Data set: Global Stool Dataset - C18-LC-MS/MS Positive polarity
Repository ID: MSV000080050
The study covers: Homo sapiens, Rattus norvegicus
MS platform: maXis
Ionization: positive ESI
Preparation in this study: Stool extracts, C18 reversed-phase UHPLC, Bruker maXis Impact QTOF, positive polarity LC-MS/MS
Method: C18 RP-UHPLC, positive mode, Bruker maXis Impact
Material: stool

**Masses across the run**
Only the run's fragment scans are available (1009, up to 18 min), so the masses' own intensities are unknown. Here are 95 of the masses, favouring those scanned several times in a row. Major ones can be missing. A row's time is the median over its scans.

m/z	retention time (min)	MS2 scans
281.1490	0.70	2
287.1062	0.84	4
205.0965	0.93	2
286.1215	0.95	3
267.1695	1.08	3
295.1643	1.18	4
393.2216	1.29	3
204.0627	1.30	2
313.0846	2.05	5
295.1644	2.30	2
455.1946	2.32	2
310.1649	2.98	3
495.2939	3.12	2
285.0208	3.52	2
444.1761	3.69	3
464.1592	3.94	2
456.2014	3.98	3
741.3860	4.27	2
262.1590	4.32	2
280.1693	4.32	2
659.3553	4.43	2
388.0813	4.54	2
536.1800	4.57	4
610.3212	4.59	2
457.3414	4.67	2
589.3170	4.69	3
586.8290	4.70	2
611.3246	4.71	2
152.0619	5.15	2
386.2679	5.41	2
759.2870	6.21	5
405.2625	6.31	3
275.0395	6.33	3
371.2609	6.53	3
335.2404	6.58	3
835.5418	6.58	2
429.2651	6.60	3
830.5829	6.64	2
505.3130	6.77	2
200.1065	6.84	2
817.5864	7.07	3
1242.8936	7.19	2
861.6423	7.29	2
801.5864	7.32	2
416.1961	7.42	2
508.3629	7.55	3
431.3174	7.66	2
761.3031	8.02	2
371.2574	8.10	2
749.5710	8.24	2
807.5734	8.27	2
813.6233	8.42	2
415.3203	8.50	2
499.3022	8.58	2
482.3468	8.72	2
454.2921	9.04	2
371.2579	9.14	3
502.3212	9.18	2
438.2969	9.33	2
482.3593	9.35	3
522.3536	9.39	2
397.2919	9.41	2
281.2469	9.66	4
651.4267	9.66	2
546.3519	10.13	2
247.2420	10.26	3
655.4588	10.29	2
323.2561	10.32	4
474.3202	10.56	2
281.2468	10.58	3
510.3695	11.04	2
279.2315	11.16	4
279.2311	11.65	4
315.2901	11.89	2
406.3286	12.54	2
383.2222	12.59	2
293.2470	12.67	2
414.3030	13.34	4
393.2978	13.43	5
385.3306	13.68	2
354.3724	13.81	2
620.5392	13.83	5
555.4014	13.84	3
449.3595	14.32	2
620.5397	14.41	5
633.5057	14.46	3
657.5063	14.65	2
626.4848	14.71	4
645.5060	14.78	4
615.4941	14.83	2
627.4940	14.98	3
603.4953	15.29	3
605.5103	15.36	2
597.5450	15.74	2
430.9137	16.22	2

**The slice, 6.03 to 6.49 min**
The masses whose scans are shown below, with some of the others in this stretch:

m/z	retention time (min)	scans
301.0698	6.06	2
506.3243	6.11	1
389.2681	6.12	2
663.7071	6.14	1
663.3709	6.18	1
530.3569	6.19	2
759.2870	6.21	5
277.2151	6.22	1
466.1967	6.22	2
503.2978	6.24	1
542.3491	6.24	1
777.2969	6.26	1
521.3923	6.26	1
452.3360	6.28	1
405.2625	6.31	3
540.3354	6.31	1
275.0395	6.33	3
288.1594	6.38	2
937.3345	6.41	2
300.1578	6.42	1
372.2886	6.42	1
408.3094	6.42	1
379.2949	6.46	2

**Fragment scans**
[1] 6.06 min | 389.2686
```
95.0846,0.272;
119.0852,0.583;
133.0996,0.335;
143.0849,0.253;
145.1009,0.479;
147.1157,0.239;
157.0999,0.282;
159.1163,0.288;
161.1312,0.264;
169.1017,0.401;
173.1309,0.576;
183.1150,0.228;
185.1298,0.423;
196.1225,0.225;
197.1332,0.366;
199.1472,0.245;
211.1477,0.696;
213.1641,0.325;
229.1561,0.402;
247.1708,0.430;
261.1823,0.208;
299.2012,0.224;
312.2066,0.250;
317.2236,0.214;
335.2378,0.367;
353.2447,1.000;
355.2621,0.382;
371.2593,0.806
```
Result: Ion formula C24H37O4+; adduct and structure open. Confidence 1.00. Class: Steroids and steroid derivatives.
Annotated peaks:
  95.0846 C7H11+
  119.0852 C9H11+
  143.0849 C11H11+
  145.1009 C11H13+
  147.1157 C11H15+
  157.0999 C12H13+
  159.1163 C12H15+
  161.1312 C12H17+
  169.1017 C13H13+
  173.1309 C13H17+
  199.1472 C15H19+
  211.1477 C16H19+
  213.1641 C16H21+
  299.2012 C20H27O2+
  312.2066 C21H28O2+•
  317.2236 C24H29+
  335.2378 C24H31O+
  353.2447 C24H33O2+
  371.2593 C24H35O3+

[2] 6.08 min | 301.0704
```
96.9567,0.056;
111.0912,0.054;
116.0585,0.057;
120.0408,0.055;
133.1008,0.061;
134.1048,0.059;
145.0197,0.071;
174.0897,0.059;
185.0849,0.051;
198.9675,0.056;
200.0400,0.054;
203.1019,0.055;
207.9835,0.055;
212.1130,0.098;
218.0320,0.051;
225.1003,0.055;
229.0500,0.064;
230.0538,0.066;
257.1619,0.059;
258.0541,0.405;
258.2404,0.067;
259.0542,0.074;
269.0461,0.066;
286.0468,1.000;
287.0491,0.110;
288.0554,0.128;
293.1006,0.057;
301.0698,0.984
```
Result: Ion formula C16H13O6+; adduct and structure open. Confidence 1.00. Class: Flavonoids.
Annotated peaks:
  229.0500 C13H9O4+
  286.0468 C15H10O6+•
  301.0698 C16H13O6+ precursor

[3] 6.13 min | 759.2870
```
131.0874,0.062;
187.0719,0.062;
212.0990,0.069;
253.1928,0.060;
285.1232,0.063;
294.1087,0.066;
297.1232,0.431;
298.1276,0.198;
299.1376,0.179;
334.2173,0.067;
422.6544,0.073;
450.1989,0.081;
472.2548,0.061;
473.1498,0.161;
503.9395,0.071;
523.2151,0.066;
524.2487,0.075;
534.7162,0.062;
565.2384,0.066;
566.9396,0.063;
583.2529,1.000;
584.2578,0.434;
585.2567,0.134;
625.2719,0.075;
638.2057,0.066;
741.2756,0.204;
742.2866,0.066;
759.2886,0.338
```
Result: C39H43N4O12+; most likely C39H42N4O12 as [M+H]+. No structure assigned. A better scan would help confirm this. Confidence 0.79.
Annotated peaks:
  187.0719 C7H11N2O4+
  253.1928 C19H25+
  285.1232 C16H17N2O3+
  294.1087 C13H16N3O5+
  297.1232 C17H17N2O3+
  299.1376 C17H19N2O3+
  334.2173 C23H28NO+
  583.2529 C33H35N4O6+
  741.2756 C39H41N4O11+
  759.2886 C39H43N4O12+ precursor

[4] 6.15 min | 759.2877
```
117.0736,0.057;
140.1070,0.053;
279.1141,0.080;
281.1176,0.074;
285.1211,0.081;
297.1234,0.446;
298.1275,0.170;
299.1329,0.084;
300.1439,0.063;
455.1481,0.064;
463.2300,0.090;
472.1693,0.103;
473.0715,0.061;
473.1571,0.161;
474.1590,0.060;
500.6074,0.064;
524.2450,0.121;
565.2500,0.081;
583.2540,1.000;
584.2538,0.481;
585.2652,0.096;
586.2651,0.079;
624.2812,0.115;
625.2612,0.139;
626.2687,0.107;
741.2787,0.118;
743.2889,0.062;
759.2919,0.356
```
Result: C39H43N4O12+; most likely C39H42N4O12 as [M+H]+. No structure assigned. Confidence 0.85. Class: Tetrapyrroles and derivatives. A better scan would help confirm this.
Annotated peaks:
  140.1070 C8H14NO+
  281.1176 C18H17O3+
  285.1211 C16H17N2O3+
  297.1234 C17H17N2O3+
  300.1439 C14H22NO6+
  455.1481 C28H23O6+
  472.1693 C23H26N3O8+
  583.2540 C33H35N4O6+
  584.2538 C37H34N3O4+
  741.2787 C39H41N4O11+
  759.2919 C39H43N4O12+ precursor

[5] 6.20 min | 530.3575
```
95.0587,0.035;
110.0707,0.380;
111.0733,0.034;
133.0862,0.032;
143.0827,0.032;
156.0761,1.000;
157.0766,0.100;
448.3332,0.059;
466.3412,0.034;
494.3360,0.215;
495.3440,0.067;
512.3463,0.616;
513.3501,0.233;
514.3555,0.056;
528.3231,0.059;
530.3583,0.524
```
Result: Likely His-DCA, CC(CCC(=O)NC(Cc1cnc[nH]1)C(=O)O)C1CCC2C3CCC4CC(O)CCC4(C)C3CC(O)C12C or a close isomer (C30H47N3O5, [M+H]+). Confidence 0.73. Class: Steroids and steroid derivatives.
Annotated peaks:
  110.0707 C5H8N3+
  156.0761 C6H10N3O2+
  448.3332 C29H42N3O+
  494.3360 C30H44N3O3+
  512.3463 C30H46N3O4+
  530.3583 C30H48N3O5+ precursor

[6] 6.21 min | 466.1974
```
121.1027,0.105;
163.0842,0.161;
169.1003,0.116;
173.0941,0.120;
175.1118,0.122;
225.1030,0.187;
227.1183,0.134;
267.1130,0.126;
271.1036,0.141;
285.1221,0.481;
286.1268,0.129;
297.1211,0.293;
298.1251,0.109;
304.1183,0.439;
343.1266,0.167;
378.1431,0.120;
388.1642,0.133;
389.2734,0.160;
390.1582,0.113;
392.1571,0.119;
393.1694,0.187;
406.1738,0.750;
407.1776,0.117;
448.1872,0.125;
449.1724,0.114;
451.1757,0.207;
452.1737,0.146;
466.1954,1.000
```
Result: C25H28N3O6+; most likely C25H27N3O6 as [M+H]+. No structure assigned. Confidence 0.92. Class: Tetrapyrroles and derivatives.
Candidates for C25H27N3O6 [M+H]+, with the chance of each:
  Uroerythrin, C=CC1=C(C)C(=O)N=C1C=c1[nH]c(=Cc2[nH]c(O)c(C)c2CCC(=O)O)c(CCC(=O)O)c1C, p=29%
  C=CC1=C(C)C(=Cc2[nH]c(C=C3NC(=O)C(C)=C3CCC(=O)O)c(CCC(=O)O)c2C)NC1=O, p=25%
  other, p=46%
Annotated peaks:
  169.1003 C13H13+
  173.0941 C10H11N3+•
  175.1118 C12H15O+
  225.1030 C14H13N2O+
  227.1183 C14H15N2O+
  267.1130 C16H15N2O2+
  271.1036 C12H17NO6+•
  285.1221 C16H17N2O3+
  297.1211 C17H17N2O3+
  304.1183 C16H18NO5+
  343.1266 C18H19N2O5+
  378.1431 C21H20N3O4+
  388.1642 C23H22N3O3+
  390.1582 C23H22N2O4+•
  392.1571 C22H22N3O4+
  393.1694 C24H25O5+
  406.1738 C23H24N3O4+
  448.1872 C25H26N3O5+
  466.1954 C25H28N3O6+ precursor

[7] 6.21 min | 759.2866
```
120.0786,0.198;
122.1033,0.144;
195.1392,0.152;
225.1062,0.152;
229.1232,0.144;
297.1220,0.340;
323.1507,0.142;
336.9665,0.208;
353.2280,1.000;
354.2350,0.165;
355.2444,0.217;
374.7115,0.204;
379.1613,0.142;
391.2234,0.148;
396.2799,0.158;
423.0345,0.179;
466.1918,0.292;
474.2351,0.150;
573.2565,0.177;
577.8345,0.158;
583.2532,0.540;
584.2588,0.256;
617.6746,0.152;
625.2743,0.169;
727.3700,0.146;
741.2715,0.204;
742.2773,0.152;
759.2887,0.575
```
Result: C39H43N4O12+; most likely C39H42N4O12 as [M+H]+. No structure assigned. Confidence 0.87. Class: Tetrapyrroles and derivatives. A better scan would help confirm this.
Annotated peaks:
  225.1062 C7H17N2O6+
  297.1220 C17H17N2O3+
  379.1613 C17H23N4O6+
  466.1918 C19H32NO12+
  583.2532 C33H35N4O6+
  741.2715 C39H41N4O11+
  759.2887 C39H43N4O12+ precursor

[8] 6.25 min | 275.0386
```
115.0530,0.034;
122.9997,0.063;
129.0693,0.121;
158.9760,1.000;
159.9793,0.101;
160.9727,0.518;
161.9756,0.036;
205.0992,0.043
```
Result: Tentative composition C16H13Cl2+. Confidence 0.65.
Annotated peaks:
  122.9997 C7H4Cl+
  129.0693 C10H9+
  158.9760 C7H5Cl2+

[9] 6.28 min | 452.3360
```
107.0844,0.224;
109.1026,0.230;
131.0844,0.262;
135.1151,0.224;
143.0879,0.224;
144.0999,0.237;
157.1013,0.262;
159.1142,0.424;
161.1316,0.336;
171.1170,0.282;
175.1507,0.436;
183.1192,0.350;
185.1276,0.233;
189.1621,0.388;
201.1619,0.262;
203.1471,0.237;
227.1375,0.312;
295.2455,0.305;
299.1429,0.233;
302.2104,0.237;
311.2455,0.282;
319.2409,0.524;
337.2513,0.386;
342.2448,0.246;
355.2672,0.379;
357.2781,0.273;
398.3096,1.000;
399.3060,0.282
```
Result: Ion formula C26H46NO5+; adduct and structure open.

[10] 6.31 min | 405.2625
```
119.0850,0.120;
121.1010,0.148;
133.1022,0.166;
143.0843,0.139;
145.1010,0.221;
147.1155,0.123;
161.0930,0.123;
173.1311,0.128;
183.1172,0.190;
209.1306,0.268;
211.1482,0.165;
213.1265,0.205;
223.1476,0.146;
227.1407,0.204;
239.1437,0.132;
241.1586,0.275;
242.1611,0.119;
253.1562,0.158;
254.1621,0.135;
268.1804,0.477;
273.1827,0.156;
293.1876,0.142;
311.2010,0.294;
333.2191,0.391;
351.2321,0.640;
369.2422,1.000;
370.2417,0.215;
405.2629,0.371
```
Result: C24H37O5+; most likely C24H36O5 as [M+H]+. No structure assigned. Confidence 0.82. Class: Steroids and steroid derivatives.
Candidates for C24H36O5 [M+H]+, with the chance of each:
  3alpha,12alpha-Dihydroxy-6-oxo-5beta-chol-7-en-24-oic Acid, CC(CCC(=O)O)C1CCC2C3=CC(=O)C4CC(O)CCC4(C)C3CC(O)C21C, p=27%
  7alpha,12alpha-dihydroxy-3-oxochol-4-en-24-oate, CC(CCC(=O)O)C1CCC2C3C(O)CC4=CC(=O)CCC4(C)C3CC(O)C12C, p=18%
  3alpha-Hydroxy-1,7-dioxo-5beta-cholan-24-oic Acid, CC(CCC(=O)O)C1CCC2C3C(=O)CC4CC(O)CC(=O)C4(C)C3CCC12C, p=5%
  other, p=50%
Annotated peaks:
  119.0850 C9H11+
  121.1010 C9H13+
  143.0843 C11H11+
  145.1010 C11H13+
  147.1155 C11H15+
  173.1311 C13H17+
  183.1172 C14H15+
  209.1306 C16H17+
  211.1482 C16H19+
  213.1265 C15H17O+
  241.1586 C17H21O+
  268.1804 C19H24O+•
  273.1827 C18H25O2+
  293.1876 C21H25O+
  311.2010 C21H27O2+
  333.2191 C24H29O+
  351.2321 C24H31O2+
  369.2422 C24H33O3+
  405.2629 C24H37O5+ precursor

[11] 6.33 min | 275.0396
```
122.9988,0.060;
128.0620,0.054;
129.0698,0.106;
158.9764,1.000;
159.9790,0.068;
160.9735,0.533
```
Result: Tentative composition C16H13Cl2+. Confidence 0.65.
Annotated peaks:
  122.9988 C7H4Cl+
  129.0698 C10H9+
  158.9764 C7H5Cl2+

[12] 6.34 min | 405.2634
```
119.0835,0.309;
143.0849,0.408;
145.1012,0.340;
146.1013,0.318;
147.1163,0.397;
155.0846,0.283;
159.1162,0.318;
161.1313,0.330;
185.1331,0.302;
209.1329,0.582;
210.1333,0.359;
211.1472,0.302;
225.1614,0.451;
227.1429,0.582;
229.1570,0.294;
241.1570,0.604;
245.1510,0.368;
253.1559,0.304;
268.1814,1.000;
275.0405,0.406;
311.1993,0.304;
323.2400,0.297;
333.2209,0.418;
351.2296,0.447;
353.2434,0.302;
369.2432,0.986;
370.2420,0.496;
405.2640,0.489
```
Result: Ion formula C24H37O5+; adduct and structure open. Confidence 0.97. Class: Steroids and steroid derivatives.
Candidates for C24H36O5 [M+H]+, with the chance of each:
  3alpha,12alpha-Dihydroxy-6-oxo-5beta-chol-7-en-24-oic Acid, CC(CCC(=O)O)C1CCC2C3=CC(=O)C4CC(O)CCC4(C)C3CC(O)C21C, p=8%
  6beta,12alpha-Dihydroxy-3-oxochol-4-en-24-oic Acid, CC(CCC(=O)O)C1CCC2C3CC(O)C4=CC(=O)CCC4(C)C3CC(O)C12C, p=5%
  7beta-hydroxy-3,12-dioxo-5beta-cholan-24-oate, CC(CCC(=O)O)C1CCC2C3C(O)CC4CC(=O)CCC4(C)C3CC(=O)C12C, p=3%
  other, p=84%
Annotated peaks:
  143.0849 C11H11+
  145.1012 C11H13+
  147.1163 C11H15+
  155.0846 C12H11+
  159.1162 C12H15+
  161.1313 C12H17+
  185.1331 C14H17+
  209.1329 C16H17+
  211.1472 C16H19+
  227.1429 C16H19O+
  229.1570 C16H21O+
  241.1570 C17H21O+
  268.1814 C19H24O+•
  311.1993 C21H27O2+
  333.2209 C24H29O+
  351.2296 C24H31O2+
  369.2432 C24H33O3+
  405.2640 C24H37O5+ precursor

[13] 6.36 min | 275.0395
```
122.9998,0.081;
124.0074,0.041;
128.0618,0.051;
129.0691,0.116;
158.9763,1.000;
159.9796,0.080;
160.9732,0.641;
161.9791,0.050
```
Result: Tentative composition C16H13Cl2+. Confidence 0.65.
Annotated peaks:
  122.9998 C7H4Cl+
  129.0691 C10H9+
  158.9763 C7H5Cl2+

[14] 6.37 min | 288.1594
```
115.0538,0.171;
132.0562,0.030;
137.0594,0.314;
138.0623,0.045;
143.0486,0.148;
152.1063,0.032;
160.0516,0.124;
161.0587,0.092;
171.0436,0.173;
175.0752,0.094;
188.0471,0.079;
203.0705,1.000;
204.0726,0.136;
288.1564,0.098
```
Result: Ion formula C17H22NO3+; adduct and structure open. Confidence 1.00. Class: Phenols.
Annotated peaks:
  115.0538 C9H7+
  137.0594 C8H9O2+
  143.0486 C10H7O+
  160.0516 C10H8O2+•
  161.0587 C10H9O2+
  171.0436 C11H7O2+
  175.0752 C11H11O2+
  203.0705 C12H11O3+
  288.1564 C17H22NO3+ precursor

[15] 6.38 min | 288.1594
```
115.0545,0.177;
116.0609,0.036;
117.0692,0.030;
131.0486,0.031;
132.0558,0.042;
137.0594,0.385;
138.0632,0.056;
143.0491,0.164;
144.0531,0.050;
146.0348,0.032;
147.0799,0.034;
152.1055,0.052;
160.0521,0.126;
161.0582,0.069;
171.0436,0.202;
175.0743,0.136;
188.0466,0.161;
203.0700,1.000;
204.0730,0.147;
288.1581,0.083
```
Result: Ion formula C17H22NO3+; adduct and structure open. Confidence 1.00. Class: Phenols.
Annotated peaks:
  115.0545 C9H7+
  137.0594 C8H9O2+
  143.0491 C10H7O+
  160.0521 C10H8O2+•
  161.0582 C10H9O2+
  171.0436 C11H7O2+
  175.0743 C11H11O2+
  188.0466 C11H8O3+•
  203.0700 C12H11O3+
  288.1581 C17H22NO3+ precursor

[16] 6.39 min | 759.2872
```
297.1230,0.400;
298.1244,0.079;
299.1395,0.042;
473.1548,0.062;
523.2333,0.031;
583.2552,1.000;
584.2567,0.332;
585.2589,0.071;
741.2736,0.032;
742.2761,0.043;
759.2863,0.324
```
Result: C39H43N4O12+; most likely C39H42N4O12 as [M+H]+. No structure assigned. Confidence 0.78. Class: Tetrapyrroles and derivatives.
Annotated peaks:
  297.1230 C17H17N2O3+
  299.1395 C17H19N2O3+
  473.1548 C23H25N2O9+
  583.2552 C33H35N4O6+
  759.2863 C39H43N4O12+ precursor

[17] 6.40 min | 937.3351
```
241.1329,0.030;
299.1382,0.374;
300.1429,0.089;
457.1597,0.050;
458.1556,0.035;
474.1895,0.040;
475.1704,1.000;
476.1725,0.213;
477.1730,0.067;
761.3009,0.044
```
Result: [M+H]+ of C45H52N4O18; a weak lead is Bilirubin diglucuronide, C=CC1=C(C)C(=Cc2[nH]c(Cc3[nH]c(C=C4NC(=O)C(C)=C4C=C)c(C)c3CCC(=O)OC3OC(C(=O)O)C(O)C(O)C3O)c(CCC(=O)OC3OC(C(=O)O)C(O)C(O)C3O)c2C)NC1=O or something close to it. Confidence 0.52. Class: Tetrapyrroles and derivatives.
Candidates for C45H52N4O18 [M+H]+, with the chance of each:
  Bilirubin diglucuronide, C=CC1=C(C)C(=Cc2[nH]c(Cc3[nH]c(C=C4NC(=O)C(C)=C4C=C)c(C)c3CCC(=O)OC3OC(C(=O)O)C(O)C(O)C3O)c(CCC(=O)OC3OC(C(=O)O)C(O)C(O)C3O)c2C)NC1=O, p=30%
  C=CC1=C(C)C(OC(=O)C2OC(O)C(O)C(O)C2O)=NC1=Cc1[nH]c(Cc2[nH]c(C=C3N=C(OC(=O)C4OC(O)C(O)C(O)C4O)C(C=C)=C3C)c(C)c2CCC(=O)O)c(CCC(=O)O)c1C, p=4%
  other, p=66%
Annotated peaks:
  299.1382 C17H19N2O3+
  761.3009 C39H45N4O12+

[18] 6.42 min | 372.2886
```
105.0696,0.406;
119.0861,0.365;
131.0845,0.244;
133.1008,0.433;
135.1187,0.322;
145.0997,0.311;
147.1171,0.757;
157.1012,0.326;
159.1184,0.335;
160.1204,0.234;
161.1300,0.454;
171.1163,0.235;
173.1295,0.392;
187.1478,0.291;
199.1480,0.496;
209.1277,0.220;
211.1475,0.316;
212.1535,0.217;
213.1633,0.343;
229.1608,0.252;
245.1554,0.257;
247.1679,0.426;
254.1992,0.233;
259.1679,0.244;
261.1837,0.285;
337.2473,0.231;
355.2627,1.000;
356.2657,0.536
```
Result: [M+H-2H2O]+ of C24H41NO4; a weak lead is CC(CCC(=O)O)C1CCC2C3C(O)CC4CC(N)CCC4(C)C3CC(O)C12C or something close to it. Confidence 0.50. Class: Steroids and steroid derivatives.
Candidates for C24H41NO4 [M+H-2H2O]+, with the chance of each:
  CC(CCC(=O)O)C1CCC2C3C(O)CC4CC(N)CCC4(C)C3CC(O)C12C, p=21%
  CC(CCC(=O)O)C1CCC2C3C(O)CC4CCCC(N)C4(C)C3CC(O)C12C, p=4%
  CC(CCC(=O)O)C1CCC2C3C(N)CC4CC(O)CCC4(C)C3CC(O)C12C (in silico), p=4%
  other, p=71%
Annotated peaks:
  105.0696 C8H9+
  119.0861 C9H11+
  131.0845 C10H11+
  133.1008 C10H13+
  147.1171 C11H15+
  157.1012 C12H13+
  171.1163 C13H15+
  187.1478 C14H19+
  199.1480 C15H19+
  211.1475 C16H19+
  213.1633 C16H21+
  247.1679 C16H23O2+
  259.1679 C17H23O2+
  261.1837 C17H25O2+
  355.2627 C24H35O2+

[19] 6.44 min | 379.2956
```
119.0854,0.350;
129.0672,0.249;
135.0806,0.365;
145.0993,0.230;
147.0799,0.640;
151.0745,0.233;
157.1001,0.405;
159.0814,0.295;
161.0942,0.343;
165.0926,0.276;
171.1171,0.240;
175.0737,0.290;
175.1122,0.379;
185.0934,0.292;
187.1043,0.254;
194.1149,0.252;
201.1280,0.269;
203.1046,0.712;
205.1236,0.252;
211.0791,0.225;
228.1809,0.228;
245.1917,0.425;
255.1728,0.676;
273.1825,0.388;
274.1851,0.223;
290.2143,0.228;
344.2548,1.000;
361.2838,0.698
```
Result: Tentative composition C22H39N2O3+. A better scan would help confirm this.

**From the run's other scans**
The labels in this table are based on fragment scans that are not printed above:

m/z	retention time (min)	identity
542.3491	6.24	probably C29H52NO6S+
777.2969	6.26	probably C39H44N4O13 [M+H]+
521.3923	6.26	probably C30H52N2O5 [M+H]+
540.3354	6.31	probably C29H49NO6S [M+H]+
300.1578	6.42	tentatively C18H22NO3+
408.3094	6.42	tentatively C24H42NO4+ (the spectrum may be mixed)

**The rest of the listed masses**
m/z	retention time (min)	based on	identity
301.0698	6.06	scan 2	C16H13O6+
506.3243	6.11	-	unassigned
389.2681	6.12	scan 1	C24H37O4+
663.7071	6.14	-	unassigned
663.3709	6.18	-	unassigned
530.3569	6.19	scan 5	likely His-DCA or an isomer, C30H47N3O5 [M+H]+
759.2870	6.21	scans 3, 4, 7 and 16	probably C39H42N4O12 [M+H]+
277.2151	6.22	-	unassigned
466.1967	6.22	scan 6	probably C25H27N3O6 [M+H]+
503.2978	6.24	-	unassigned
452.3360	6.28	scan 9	probably C26H46NO5+
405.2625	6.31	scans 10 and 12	probably C24H36O5 [M+H]+
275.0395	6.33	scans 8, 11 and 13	tentatively C16H13Cl2+
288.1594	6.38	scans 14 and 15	C17H22NO3+
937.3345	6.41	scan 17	tentatively Bilirubin diglucuronide or an isomer, C45H52N4O18 [M+H]+
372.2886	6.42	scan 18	tentatively CC(CCC(=O)O)C1CCC2C3C(O)CC4CC(N)CCC4(C)C3CC(O)C12C or an isomer, C24H41NO4 [M+H-2H2O]+
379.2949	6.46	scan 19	tentatively C22H39N2O3+